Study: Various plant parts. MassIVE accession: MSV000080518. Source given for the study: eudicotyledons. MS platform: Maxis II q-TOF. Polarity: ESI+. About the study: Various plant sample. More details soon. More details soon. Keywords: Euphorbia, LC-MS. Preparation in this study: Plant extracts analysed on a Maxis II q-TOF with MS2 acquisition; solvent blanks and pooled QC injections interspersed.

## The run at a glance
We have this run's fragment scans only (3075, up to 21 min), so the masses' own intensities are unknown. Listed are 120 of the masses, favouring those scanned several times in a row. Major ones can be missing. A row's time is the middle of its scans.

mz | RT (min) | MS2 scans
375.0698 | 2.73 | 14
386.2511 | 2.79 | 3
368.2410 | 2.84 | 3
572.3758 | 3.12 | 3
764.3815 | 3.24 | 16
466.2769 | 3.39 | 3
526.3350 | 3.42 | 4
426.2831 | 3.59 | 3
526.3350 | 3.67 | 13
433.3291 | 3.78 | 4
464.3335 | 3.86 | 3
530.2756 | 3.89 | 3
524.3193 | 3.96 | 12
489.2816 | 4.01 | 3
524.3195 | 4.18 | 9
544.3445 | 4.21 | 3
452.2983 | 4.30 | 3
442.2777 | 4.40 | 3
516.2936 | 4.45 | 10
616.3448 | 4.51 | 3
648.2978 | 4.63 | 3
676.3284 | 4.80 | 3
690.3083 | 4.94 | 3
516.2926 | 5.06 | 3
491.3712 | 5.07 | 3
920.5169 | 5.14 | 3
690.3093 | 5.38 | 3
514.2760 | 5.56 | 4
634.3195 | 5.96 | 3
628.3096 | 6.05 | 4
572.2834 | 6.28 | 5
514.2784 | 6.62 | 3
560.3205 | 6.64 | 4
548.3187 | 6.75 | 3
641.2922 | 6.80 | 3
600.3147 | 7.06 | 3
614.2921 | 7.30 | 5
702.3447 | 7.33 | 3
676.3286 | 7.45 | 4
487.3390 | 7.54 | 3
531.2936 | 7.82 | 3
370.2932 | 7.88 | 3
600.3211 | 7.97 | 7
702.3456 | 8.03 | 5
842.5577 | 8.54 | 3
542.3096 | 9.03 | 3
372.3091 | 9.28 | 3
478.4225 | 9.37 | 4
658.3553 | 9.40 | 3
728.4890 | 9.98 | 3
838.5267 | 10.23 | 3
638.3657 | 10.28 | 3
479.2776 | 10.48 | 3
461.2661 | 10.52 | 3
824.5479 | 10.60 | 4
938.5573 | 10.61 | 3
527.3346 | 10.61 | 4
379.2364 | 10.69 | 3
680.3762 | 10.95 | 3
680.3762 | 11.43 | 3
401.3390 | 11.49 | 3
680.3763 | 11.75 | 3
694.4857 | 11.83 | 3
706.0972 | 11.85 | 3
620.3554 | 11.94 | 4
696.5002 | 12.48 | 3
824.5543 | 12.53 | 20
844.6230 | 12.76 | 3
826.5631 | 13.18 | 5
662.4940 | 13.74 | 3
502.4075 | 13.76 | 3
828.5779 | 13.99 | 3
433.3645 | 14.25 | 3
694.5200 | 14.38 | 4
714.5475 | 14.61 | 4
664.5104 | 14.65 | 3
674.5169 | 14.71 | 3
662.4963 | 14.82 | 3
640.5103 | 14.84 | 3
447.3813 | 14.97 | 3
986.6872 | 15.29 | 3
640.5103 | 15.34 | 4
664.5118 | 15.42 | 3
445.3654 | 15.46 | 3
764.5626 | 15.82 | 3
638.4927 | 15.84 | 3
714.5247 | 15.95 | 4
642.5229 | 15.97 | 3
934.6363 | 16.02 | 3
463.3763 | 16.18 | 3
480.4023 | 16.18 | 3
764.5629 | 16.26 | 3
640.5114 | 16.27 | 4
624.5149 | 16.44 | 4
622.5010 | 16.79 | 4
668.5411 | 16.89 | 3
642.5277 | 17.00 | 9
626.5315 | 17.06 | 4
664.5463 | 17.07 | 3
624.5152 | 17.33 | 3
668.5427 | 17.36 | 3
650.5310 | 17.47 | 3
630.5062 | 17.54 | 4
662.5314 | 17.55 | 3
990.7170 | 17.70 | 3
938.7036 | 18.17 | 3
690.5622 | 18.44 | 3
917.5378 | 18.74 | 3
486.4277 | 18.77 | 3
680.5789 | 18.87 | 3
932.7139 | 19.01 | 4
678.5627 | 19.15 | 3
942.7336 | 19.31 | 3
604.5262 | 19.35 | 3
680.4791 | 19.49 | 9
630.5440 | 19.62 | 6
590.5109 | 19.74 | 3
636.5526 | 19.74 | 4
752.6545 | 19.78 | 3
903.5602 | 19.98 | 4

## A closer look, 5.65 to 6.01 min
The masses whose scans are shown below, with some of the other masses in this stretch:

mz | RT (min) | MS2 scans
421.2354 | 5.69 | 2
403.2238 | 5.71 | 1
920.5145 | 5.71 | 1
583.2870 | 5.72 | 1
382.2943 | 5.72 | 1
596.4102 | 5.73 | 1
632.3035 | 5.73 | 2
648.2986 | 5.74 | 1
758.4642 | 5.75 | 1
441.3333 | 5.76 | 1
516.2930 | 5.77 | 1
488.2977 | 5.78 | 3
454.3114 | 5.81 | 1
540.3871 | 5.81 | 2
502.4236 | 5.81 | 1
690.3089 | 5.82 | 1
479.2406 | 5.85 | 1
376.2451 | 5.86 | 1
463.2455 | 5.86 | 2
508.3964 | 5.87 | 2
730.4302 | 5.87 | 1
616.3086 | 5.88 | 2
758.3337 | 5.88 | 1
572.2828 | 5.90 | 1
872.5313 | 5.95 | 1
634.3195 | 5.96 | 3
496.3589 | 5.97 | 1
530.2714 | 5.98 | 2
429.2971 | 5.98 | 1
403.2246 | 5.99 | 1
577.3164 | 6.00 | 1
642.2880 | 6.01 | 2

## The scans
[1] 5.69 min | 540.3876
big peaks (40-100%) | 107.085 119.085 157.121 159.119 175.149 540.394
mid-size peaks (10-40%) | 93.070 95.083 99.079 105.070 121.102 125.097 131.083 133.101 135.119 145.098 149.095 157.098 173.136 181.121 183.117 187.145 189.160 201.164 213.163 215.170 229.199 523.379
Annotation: Small ions: 119.085 C9H11+, 107.085 C8H11+, 105.070 C8H9+, 93.070 C7H9+.

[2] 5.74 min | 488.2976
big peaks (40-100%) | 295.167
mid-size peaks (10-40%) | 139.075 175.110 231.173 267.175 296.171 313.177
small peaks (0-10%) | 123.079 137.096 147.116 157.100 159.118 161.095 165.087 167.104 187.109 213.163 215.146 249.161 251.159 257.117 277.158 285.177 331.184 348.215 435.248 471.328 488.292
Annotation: C28H42NO6+; most likely C28H38O6 as [M+NH4]+. No structure assigned.
Fragment ions:
  123.079 = C8H11O+
  139.075 = C8H11O2+
  161.095 = C11H13O+
  175.110 = C12H15O+
  213.163 = C16H21+
  231.173 = C16H23O+
  267.175 = C19H23O+
  295.167 = C20H23O2+ loss of C8H19NO4
  348.215 = C20H30NO4+ loss of C8H12O2

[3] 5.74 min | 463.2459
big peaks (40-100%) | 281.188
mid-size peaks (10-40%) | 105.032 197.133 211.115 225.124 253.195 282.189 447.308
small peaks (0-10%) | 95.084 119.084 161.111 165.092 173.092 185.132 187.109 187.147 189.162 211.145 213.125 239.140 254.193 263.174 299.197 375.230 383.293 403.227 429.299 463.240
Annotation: Tentative composition C29H35O5+. A better scan would help confirm this.
Fragment ions:
  105.032 = C7H5O+
  119.084 = C9H11+
  185.132 = C14H17+
  187.147 = C14H19+
  189.162 = C14H21+
  197.133 = C15H17+
  253.195 = C19H25+
  281.188 = C20H25O+ loss of C9H10O4
  375.230 = C26H31O2+ loss of C3H4O3
  403.227 = C27H31O3+ loss of C2H4O2

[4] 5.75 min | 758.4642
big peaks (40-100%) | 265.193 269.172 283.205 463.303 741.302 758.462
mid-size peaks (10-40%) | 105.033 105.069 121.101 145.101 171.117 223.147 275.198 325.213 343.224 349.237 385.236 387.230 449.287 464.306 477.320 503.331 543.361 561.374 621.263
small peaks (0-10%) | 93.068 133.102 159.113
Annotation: Small ions: 171.117 C13H15+, 105.069 C8H9+.

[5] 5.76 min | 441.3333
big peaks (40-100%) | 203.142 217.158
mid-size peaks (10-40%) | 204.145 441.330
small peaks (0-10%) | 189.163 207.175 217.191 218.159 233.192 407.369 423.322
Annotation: C29H45O3+; most likely C29H44O3 as [M+H]+. No structure assigned. Likely class: Prenol lipids.
Structure candidates for C29H44O3 [M+H]+, most likely first:
  CC1(C)CCC2=C(C1)C1=CCC3C4(C)CCC(O)C(C)(CO)C4CCC3(C)C1(C)CC2=O (in silico): 11%
  CC1(C)CCC2=C(C1)C1(C)CCC3C(C)(CCC4C(C)(C)C(O)C(O)CC34C)C1=CC2=O: 4%
  not listed: 85%
Fragment ions:
  203.142 = C14H19O+
  217.158 = C15H21O+
  423.322 = C29H43O2+ loss of H2O
  441.330 = C29H45O3+ precursor

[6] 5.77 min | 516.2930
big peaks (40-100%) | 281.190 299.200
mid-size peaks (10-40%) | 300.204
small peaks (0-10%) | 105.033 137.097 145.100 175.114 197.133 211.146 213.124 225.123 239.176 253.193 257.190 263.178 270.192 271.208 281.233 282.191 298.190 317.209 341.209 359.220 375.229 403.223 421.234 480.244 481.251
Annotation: C29H42NO7+; most likely C29H38O7 as [M+NH4]+. No structure assigned.
Fragment ions:
  105.033 = C7H5O+
  197.133 = C15H17+
  257.190 = C18H25O+
  263.178 = C20H23+
  281.190 = C20H25O+
  299.200 = C20H27O2+
  317.209 = C20H29O3+ loss of C9H13NO4
  359.220 = C22H31O4+ loss of C7H11NO3
  421.234 = C27H33O4+

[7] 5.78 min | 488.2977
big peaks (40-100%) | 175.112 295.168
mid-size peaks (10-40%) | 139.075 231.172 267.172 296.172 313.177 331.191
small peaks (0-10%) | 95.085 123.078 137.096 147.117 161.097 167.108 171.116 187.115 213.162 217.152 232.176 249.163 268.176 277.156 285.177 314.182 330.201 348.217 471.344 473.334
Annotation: C28H42NO6+; most likely C28H38O6 as [M+NH4]+. No structure assigned.
Fragment ions:
  137.096 = C9H13O+
  139.075 = C8H11O2+
  175.112 = C12H15O+
  213.162 = C16H21+
  267.172 = C19H23O+
  295.168 = C20H23O2+ loss of C8H19NO4
  313.177 = C20H25O3+ loss of C8H17NO3
  331.191 = C20H27O4+ loss of C8H15NO2
  348.217 = C20H30NO4+ loss of C8H12O2

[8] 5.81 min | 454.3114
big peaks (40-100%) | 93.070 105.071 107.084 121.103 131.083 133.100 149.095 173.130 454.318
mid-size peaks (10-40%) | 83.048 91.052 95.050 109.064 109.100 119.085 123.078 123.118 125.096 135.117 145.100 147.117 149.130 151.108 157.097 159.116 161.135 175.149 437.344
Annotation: Small ions: 119.085 C9H11+, 109.100 C8H13+, 95.050 C6H7O+, 93.070 C7H9+.

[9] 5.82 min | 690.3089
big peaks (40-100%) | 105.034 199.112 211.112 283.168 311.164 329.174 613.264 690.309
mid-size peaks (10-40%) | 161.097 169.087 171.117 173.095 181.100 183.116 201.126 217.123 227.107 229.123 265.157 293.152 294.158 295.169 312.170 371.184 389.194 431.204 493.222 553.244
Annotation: Tentative composition C35H48NO13+. A better scan would help confirm this.
Fragment ions:
  105.034 = C7H5O+
  171.117 = C13H15+
  173.095 = C12H13O+
  181.100 = C14H13+
  183.116 = C14H15+
  199.112 = C14H15O+
  201.126 = C14H17O+
  211.112 = C15H15O+
  227.107 = C15H15O2+
  265.157 = C19H21O+
  283.168 = C19H23O2+
  293.152 = C20H21O2+
  295.169 = C20H23O2+
  311.164 = C20H23O3+
  329.174 = C20H25O4+
  371.184 = C22H27O5+
  389.194 = C22H29O6+
  431.204 = C24H31O7+
  493.222 = C29H33O7+ loss of C6H15NO6
  553.244 = C31H37O9+ loss of C4H11NO4
  613.264 = C33H41O11+ loss of C2H7NO2
  690.309 = C35H48NO13+ precursor

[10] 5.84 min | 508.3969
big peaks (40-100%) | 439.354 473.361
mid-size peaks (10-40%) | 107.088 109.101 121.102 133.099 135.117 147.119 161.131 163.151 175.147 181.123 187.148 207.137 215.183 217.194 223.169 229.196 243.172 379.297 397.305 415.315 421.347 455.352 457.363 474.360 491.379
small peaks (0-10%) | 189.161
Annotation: C30H54NO5+; most likely C30H50O5 as [M+NH4]+. No structure assigned.
Fragment ions:
  109.101 = C8H13+
  175.147 = C13H19+
  181.123 = C11H17O2+
  187.148 = C14H19+
  207.137 = C13H19O2+
  217.194 = C16H25+
  223.169 = C14H23O2+
  229.196 = C17H25+
  379.297 = C27H39O+
  455.352 = C30H47O3+ loss of 2 H2O + NH3
  473.361 = C30H49O4+ loss of H2O + NH3

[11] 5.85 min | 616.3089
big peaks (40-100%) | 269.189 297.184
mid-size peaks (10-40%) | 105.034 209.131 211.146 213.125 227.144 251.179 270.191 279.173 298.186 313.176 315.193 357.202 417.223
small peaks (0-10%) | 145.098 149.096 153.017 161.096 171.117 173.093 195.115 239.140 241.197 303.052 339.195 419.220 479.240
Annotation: C33H46NO10+; most likely C33H42O10 as [M+NH4]+. No structure assigned.
Fragment ions:
  105.034 = C7H5O+
  149.096 = C10H13O+
  153.017 = C7H5O4+
  161.096 = C11H13O+
  171.117 = C13H15+
  195.115 = C15H15+
  209.131 = C16H17+
  211.146 = C16H19+
  227.144 = C16H19O+
  251.179 = C19H23+
  269.189 = C19H25O+
  279.173 = C20H23O+
  297.184 = C20H25O2+
  339.195 = C22H27O3+
  419.220 = C27H31O4+ loss of C6H15NO6
  479.240 = C29H35O6+ loss of C4H11NO4

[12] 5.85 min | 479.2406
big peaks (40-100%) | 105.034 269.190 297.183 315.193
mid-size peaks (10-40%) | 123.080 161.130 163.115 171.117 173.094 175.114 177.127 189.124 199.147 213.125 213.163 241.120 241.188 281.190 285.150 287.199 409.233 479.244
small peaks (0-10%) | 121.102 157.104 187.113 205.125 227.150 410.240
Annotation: The ion is C29H35O6+. Likely class: Prenol lipids.
Structure candidates, most likely first:
  CC(=O)OC1C(C)=CC2(OC(=O)c3ccccc3)C(=O)C(C)=CC3C(CCC4(C)OC4C12)C3(C)C as [M+H]+: 4%
  CC(=O)OC12CC(C)C(OC(=O)c3ccccc3)C1C=C(C)C(O)CC(=O)C(C)(C)C=CC(C)C2=O as [M+H-H2O]+: 4%
  CC(=O)OC1C(C)=CC23C(=O)C(C=C(C)C(OC(=O)c4ccccc4)C12O)C1C(CC3C)C1(C)C as [M+H]+: 3%
  not listed: 89%
Fragment ions:
  105.034 = C7H5O+
  123.080 = C8H11O+
  171.117 = C13H15+
  177.127 = C12H17O+
  199.147 = C15H19+
  213.163 = C16H21+
  241.120 = C16H17O2+
  269.190 = C19H25O+
  281.190 = C20H25O+ loss of C9H10O5
  287.199 = C19H27O2+ loss of C10H8O4
  297.183 = C20H25O2+ loss of C9H10O4
  315.193 = C20H27O3+ loss of C9H8O3
  479.244 = C29H35O6+ precursor

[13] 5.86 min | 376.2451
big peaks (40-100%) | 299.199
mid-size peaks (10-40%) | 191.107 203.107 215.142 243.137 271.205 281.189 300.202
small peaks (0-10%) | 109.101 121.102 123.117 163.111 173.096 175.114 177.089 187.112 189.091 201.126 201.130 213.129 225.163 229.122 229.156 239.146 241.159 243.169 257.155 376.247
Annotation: C22H34NO4+; most likely C22H30O4 as [M+NH4]+. No structure assigned.
Fragment ions:
  109.101 = C8H13+
  123.117 = C9H15+
  163.111 = C11H15O+
  189.091 = C12H13O2+ loss of C10H21NO2
  191.107 = C12H15O2+ loss of C10H19NO2
  215.142 = C15H19O+ loss of C7H15NO3
  229.122 = C15H17O2+ loss of C7H17NO2
  241.159 = C17H21O+ loss of C5H13NO3
  243.137 = C16H19O2+ loss of C6H15NO2
  271.205 = C19H27O+ loss of C3H7NO3
  281.189 = C20H25O+
  299.199 = C20H27O2+ loss of C2H7NO2
  376.247 = C22H34NO4+ precursor

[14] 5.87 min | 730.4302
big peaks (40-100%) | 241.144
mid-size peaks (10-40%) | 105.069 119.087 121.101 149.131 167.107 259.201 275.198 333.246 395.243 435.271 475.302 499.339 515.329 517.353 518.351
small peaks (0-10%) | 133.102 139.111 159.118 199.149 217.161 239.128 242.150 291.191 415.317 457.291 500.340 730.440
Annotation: Small ions: 167.107 C10H15O2+, 105.069 C8H9+.

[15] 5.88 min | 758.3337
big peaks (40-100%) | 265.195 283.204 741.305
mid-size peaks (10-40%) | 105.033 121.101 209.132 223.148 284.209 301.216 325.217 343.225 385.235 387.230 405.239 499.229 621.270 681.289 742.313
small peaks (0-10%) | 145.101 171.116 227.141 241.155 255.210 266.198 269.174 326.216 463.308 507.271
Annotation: Tentative formulas, best first: C39H52NO14+ 0.58; C45H48N3O8+ 0.08. Top candidate: [M+NH4]+ of C39H48O14. Under C39H52NO14+: fragment formulas: 741.305 C39H49O14+, 681.289 C37H45O12+, 621.270 C35H41O10+, 507.271 C31H39O6+, 499.229 C28H35O8+, 405.239 C27H33O3+, 387.230 C27H31O2+, 385.235 C24H33O4+, 343.225 C22H31O3+, 326.216 C14H32NO7+, 325.217 C22H29O2+, 301.216 C20H29O2+, 283.204 C20H27O+, 269.174 C15H25O4+, 265.195 C20H25+, 255.210 C19H27+, 223.148 C17H19+, 209.132 C16H17+, 171.116 C13H15+, 105.033 C7H5O+.

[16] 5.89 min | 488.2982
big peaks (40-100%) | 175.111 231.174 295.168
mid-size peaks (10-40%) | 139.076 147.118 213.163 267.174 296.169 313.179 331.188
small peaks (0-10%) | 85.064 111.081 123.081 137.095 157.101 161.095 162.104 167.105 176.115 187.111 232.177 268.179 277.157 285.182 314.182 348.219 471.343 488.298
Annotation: C28H42NO6+; most likely C28H38O6 as [M+NH4]+. No structure assigned.
Fragment ions:
  123.081 = C8H11O+
  137.095 = C9H13O+
  139.076 = C8H11O2+
  157.101 = C12H13+
  161.095 = C11H13O+
  167.105 = C10H15O2+
  175.111 = C12H15O+
  213.163 = C16H21+
  231.174 = C16H23O+
  267.174 = C19H23O+
  285.182 = C19H25O2+
  295.168 = C20H23O2+ loss of C8H19NO4
  313.179 = C20H25O3+ loss of C8H17NO3
  331.188 = C20H27O4+ loss of C8H15NO2
  488.298 = C28H42NO6+ precursor

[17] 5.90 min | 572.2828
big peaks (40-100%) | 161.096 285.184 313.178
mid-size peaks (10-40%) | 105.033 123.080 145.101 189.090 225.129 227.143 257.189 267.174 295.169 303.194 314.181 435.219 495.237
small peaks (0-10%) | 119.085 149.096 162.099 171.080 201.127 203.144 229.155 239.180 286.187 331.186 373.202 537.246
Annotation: C31H42NO9+; most likely C31H38O9 as [M+NH4]+. No structure assigned.
Fragment ions:
  105.033 = C7H5O+
  119.085 = C9H11+
  123.080 = C8H11O+
  149.096 = C10H13O+
  161.096 = C11H13O+
  171.080 = C12H11O+
  189.090 = C12H13O2+
  201.127 = C14H17O+
  203.144 = C14H19O+
  227.143 = C16H19O+
  239.180 = C18H23+
  257.189 = C18H25O+
  267.174 = C19H23O+
  285.184 = C19H25O2+
  295.169 = C20H23O2+
  303.194 = C19H27O3+
  313.178 = C20H25O3+
  373.202 = C22H29O5+ loss of C9H13NO4
  435.219 = C30H29NO2+•
  495.237 = C29H35O7+ loss of C2H7NO2
  537.246 = C31H37O8+ loss of H2O + NH3

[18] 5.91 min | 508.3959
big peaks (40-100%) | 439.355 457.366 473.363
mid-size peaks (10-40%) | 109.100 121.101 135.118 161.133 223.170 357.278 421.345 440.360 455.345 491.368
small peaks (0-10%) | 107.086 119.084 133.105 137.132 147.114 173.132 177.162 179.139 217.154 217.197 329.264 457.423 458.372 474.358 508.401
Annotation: C30H54NO5+; most likely C30H50O5 as [M+NH4]+. No structure assigned.

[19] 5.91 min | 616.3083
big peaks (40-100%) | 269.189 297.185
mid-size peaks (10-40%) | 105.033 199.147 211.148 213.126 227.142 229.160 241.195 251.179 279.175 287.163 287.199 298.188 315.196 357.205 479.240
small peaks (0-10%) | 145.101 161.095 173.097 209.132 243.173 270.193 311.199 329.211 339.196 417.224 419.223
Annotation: C33H46NO10+; most likely C33H42O10 as [M+NH4]+. No structure assigned.
Fragment ions:
  105.033 = C7H5O+
  161.095 = C11H13O+
  173.097 = C12H13O+
  199.147 = C15H19+
  209.132 = C16H17+
  211.148 = C16H19+
  213.126 = C15H17O+
  227.142 = C16H19O+
  241.195 = C18H25+
  243.173 = C17H23O+
  251.179 = C19H23+
  269.189 = C19H25O+
  279.175 = C20H23O+
  287.163 = C18H23O3+
  287.199 = C19H27O2+
  297.185 = C20H25O2+
  311.199 = C21H27O2+
  315.196 = C20H27O3+
  329.211 = C21H29O3+
  339.196 = C22H27O3+
  357.205 = C22H29O4+
  417.224 = C24H33O6+ loss of C9H13NO4
  479.240 = C29H35O6+ loss of C4H11NO4

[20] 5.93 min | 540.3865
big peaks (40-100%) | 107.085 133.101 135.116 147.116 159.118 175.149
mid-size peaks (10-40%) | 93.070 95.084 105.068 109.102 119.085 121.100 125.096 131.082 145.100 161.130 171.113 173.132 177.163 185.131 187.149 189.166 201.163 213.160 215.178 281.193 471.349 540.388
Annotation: C30H54NO7+; most likely C30H50O7 as [M+NH4]+. No structure assigned.
Fragment ions:
  93.070 = C7H9+
  95.084 = C7H11+
  107.085 = C8H11+
  119.085 = C9H11+
  125.096 = C8H13O+
  173.132 = C13H17+
  175.149 = C13H19+
  177.163 = C13H21+
  185.131 = C14H17+
  187.149 = C14H19+
  201.163 = C15H21+
  215.178 = C16H23+
  540.388 = C30H54NO7+ precursor

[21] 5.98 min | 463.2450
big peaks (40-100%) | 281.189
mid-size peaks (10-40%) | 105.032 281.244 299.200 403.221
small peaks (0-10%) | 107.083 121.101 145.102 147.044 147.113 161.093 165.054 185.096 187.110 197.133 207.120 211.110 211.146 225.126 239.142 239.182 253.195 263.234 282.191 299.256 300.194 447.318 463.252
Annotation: The ion is C29H35O5+.
Fragment ions:
  147.044 = C9H7O2+
  165.054 = C9H9O3+
  185.096 = C13H13O+
  187.110 = C13H15O+
  197.133 = C15H17+
  225.126 = C16H17O+
  239.142 = C17H19O+
  253.195 = C19H25+
  281.189 = C20H25O+ loss of C9H10O4
  299.200 = C20H27O2+ loss of C9H8O3
  463.252 = C29H35O5+ precursor

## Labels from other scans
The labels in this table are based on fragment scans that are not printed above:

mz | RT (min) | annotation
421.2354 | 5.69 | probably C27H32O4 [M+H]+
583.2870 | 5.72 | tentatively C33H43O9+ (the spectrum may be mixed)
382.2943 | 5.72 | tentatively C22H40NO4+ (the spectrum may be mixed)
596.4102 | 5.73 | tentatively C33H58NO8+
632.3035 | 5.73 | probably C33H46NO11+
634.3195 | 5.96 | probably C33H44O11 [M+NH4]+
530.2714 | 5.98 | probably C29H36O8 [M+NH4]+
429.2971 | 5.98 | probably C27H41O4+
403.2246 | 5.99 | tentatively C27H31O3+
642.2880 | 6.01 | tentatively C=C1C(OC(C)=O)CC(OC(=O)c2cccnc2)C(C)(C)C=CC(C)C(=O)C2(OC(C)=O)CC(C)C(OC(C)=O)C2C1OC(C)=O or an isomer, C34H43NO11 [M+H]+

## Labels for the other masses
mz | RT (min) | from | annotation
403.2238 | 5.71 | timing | probably [M+H-H2O]+ of the molecule that gives 421.2354 (C27H32O4)
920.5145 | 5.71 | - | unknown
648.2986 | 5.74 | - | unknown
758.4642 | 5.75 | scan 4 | unknown
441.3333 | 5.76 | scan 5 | probably C29H44O3 [M+H]+
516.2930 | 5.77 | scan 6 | probably C29H38O7 [M+NH4]+
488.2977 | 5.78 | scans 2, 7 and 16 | probably C28H38O6 [M+NH4]+
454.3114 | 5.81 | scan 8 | unknown
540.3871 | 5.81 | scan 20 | probably C30H50O7 [M+NH4]+
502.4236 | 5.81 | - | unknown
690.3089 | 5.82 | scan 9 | tentatively C35H48NO13+
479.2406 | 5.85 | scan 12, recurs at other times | C29H35O6+ (perhaps background, or a peak's tail)
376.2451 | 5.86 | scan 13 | probably C22H30O4 [M+NH4]+
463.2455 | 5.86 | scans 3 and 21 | tentatively C29H35O5+
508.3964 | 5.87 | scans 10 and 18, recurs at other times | probably C30H50O5 [M+NH4]+ (perhaps background, or a peak's tail)
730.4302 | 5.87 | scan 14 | unknown
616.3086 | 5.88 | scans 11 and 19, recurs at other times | probably C33H42O10 [M+NH4]+ (perhaps background, or a peak's tail)
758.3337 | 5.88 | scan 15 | unknown
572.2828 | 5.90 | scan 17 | probably C31H38O9 [M+NH4]+
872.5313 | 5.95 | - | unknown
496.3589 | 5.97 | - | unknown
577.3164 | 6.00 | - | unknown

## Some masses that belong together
- At 5.69 min, 2 masses probably come from one molecule, C27H32O4: 421.2354 [M+H]+ and 403.2238 [M+H-H2O]+.